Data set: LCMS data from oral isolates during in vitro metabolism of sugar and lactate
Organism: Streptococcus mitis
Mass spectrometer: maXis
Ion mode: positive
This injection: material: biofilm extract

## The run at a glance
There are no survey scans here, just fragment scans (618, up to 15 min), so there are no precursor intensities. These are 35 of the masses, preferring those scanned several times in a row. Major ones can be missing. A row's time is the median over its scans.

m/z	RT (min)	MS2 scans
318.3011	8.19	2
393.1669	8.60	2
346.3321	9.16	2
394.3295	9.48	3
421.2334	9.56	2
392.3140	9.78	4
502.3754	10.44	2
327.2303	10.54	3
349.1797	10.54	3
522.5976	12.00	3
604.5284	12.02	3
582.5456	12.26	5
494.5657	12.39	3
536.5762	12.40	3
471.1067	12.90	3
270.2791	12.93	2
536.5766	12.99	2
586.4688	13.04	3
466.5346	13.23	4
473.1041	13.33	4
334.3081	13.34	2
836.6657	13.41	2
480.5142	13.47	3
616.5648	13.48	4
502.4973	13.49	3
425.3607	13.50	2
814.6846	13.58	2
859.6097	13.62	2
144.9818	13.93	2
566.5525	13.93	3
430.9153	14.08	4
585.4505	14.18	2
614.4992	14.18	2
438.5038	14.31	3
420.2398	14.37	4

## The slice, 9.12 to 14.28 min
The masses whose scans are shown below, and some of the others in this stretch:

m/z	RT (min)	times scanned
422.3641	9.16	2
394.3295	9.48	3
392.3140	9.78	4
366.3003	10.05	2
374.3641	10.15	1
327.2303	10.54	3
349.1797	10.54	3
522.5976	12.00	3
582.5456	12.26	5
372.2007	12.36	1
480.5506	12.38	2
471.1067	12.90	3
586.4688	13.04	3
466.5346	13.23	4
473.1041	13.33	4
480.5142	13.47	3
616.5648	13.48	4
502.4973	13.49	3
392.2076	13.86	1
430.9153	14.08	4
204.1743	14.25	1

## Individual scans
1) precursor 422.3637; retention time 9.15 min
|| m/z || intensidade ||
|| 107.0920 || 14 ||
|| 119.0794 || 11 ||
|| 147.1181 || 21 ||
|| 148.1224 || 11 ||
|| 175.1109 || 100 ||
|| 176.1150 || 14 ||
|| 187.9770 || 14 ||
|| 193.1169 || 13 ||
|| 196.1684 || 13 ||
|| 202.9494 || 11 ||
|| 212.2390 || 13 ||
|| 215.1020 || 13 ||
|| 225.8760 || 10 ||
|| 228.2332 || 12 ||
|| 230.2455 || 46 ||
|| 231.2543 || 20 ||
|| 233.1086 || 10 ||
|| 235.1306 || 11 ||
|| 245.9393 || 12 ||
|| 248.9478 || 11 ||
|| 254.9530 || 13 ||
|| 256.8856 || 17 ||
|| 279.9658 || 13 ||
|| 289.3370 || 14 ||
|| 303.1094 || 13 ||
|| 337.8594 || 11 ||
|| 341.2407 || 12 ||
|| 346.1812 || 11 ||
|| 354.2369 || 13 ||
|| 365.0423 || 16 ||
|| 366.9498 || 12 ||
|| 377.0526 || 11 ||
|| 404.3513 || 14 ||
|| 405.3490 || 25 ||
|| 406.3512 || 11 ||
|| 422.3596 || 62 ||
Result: Ion formula probably C26H48NO3+. Much of the strong signal is not assigned to this ion.

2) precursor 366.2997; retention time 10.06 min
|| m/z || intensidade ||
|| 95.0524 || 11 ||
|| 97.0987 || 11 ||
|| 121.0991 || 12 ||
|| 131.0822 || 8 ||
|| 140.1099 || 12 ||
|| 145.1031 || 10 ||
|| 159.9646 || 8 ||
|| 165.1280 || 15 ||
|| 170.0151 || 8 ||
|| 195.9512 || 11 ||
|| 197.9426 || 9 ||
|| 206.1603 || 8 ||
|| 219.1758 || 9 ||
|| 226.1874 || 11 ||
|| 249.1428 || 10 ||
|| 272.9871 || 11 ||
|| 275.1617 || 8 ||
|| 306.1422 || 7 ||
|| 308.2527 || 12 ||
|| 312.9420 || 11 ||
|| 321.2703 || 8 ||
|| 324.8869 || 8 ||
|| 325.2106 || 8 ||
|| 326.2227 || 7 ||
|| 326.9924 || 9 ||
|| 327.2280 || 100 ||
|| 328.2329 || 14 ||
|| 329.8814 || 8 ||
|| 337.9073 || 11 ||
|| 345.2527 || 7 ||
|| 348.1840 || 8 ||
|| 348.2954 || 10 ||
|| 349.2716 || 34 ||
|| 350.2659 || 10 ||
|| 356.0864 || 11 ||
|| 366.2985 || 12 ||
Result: Ion formula probably C22H40NO3+. A better scan would help confirm this. Much of the strong signal is not assigned to this ion.

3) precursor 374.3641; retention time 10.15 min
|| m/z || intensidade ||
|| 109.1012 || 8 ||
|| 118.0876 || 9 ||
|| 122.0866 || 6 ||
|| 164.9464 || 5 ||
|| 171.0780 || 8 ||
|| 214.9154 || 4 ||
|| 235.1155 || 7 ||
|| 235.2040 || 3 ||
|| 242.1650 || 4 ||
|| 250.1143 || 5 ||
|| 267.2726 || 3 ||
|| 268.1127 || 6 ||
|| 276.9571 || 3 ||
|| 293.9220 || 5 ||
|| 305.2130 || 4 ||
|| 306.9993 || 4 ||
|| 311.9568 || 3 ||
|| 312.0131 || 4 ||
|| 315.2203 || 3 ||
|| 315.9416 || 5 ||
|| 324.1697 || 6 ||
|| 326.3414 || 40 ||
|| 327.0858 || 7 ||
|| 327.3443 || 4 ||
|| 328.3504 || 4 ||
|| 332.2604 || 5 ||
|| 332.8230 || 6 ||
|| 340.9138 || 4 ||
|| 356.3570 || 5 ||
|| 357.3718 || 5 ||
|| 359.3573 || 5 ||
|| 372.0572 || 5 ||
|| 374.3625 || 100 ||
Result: Ion formula probably C22H48NO3+.

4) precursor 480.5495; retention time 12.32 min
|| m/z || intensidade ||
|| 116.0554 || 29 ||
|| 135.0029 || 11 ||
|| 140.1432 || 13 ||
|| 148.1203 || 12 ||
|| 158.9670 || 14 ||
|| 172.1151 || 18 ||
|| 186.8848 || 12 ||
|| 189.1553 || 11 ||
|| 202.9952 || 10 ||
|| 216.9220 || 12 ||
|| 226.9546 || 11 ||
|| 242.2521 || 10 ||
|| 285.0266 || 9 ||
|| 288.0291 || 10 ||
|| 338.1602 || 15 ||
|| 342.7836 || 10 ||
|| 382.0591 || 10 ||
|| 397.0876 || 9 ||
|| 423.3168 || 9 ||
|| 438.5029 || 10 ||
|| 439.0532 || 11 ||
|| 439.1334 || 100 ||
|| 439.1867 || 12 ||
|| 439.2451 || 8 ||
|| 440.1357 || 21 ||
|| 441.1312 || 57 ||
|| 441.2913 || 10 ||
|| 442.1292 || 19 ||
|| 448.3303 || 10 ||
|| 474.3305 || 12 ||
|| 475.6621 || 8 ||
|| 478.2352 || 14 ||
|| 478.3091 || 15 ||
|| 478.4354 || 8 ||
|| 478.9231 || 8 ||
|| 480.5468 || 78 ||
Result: Precursor loses C3H6 to 438.5029. Small ions: 140.1432 C9H18N+.

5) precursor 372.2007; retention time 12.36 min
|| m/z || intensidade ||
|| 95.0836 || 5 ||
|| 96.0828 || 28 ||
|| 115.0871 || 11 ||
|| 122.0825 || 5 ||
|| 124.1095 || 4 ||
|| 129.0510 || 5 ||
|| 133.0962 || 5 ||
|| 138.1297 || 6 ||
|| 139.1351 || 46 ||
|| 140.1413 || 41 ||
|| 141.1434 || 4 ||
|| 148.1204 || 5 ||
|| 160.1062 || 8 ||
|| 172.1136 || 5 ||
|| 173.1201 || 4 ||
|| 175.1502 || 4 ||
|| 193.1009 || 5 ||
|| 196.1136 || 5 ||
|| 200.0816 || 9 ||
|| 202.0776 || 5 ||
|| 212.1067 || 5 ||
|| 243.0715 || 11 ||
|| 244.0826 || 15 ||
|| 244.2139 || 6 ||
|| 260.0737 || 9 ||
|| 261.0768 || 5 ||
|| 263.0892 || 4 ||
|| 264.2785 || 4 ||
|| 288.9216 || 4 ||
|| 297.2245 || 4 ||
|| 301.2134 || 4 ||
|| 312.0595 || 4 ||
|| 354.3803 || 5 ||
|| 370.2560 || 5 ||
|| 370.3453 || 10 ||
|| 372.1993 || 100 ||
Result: Small ions: 140.1413 C9H18N+, 115.0871 C5H11N2O+.

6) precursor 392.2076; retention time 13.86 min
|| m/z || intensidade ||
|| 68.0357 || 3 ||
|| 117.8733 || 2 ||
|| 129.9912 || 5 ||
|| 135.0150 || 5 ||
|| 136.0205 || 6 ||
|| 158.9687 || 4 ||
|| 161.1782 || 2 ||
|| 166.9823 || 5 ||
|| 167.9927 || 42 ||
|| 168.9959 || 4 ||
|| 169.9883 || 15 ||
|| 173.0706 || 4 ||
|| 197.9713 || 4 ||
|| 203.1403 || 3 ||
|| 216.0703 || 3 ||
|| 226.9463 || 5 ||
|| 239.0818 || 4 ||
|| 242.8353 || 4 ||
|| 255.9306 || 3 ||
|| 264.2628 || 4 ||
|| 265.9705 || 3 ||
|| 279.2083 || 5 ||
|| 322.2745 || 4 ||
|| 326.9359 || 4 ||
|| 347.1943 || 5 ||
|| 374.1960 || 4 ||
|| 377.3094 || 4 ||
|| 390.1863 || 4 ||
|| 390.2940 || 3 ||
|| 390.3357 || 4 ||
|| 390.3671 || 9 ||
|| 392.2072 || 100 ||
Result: C22H34NOS2+; most likely C22H33NOS2 as [M+H]+. No structure assigned. A better scan would help confirm this. Confidence 0.76.
Candidates for C22H33NOS2 [M+H]+, with the chance of each:
  CCCCCCCCCCCCCCC(=O)Sc1nc2ccccc2s1 (in silico) 0.10
  none of these 0.90
Annotated peaks:
  m/z 136.0205 C7H6NS+
  m/z 167.9927 C7H6NS2+
  m/z 203.1403 C14H19O+
  m/z 279.2083 C21H27+
  m/z 374.1960 C22H32NS2+ loss of H2O
  m/z 392.2072 C22H34NOS2+ (precursor)

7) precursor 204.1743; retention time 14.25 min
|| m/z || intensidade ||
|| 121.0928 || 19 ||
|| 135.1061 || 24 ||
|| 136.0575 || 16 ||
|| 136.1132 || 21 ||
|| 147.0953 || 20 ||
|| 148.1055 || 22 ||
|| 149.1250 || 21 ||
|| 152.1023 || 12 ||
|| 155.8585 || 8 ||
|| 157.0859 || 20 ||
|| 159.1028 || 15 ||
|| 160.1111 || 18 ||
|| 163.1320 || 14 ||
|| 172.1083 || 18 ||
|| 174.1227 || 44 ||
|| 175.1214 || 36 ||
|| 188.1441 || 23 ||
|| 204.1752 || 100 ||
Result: Ion formula probably C14H22N+. A better scan would help confirm this. Much of the strong signal is not assigned to this ion.

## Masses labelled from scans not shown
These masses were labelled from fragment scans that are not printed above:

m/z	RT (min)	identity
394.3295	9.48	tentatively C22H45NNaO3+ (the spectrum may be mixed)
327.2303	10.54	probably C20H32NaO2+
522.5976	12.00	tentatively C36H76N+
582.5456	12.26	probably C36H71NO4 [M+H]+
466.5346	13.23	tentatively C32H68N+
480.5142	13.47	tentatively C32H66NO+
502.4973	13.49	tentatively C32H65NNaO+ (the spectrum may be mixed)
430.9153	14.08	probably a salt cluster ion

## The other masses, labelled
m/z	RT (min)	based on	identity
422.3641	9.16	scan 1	tentatively C26H48NO3+ (the spectrum may be mixed)
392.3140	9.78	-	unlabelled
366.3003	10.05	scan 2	tentatively C22H40NO3+ (the spectrum may be mixed)
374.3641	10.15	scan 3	tentatively C22H48NO3+
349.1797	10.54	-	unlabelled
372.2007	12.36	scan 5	unlabelled
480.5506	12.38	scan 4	unlabelled
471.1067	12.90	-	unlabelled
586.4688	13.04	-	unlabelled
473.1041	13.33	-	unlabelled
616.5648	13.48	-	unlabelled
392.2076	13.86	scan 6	probably C22H33NOS2 [M+H]+
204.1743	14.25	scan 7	tentatively C14H22N+ (the spectrum may be mixed)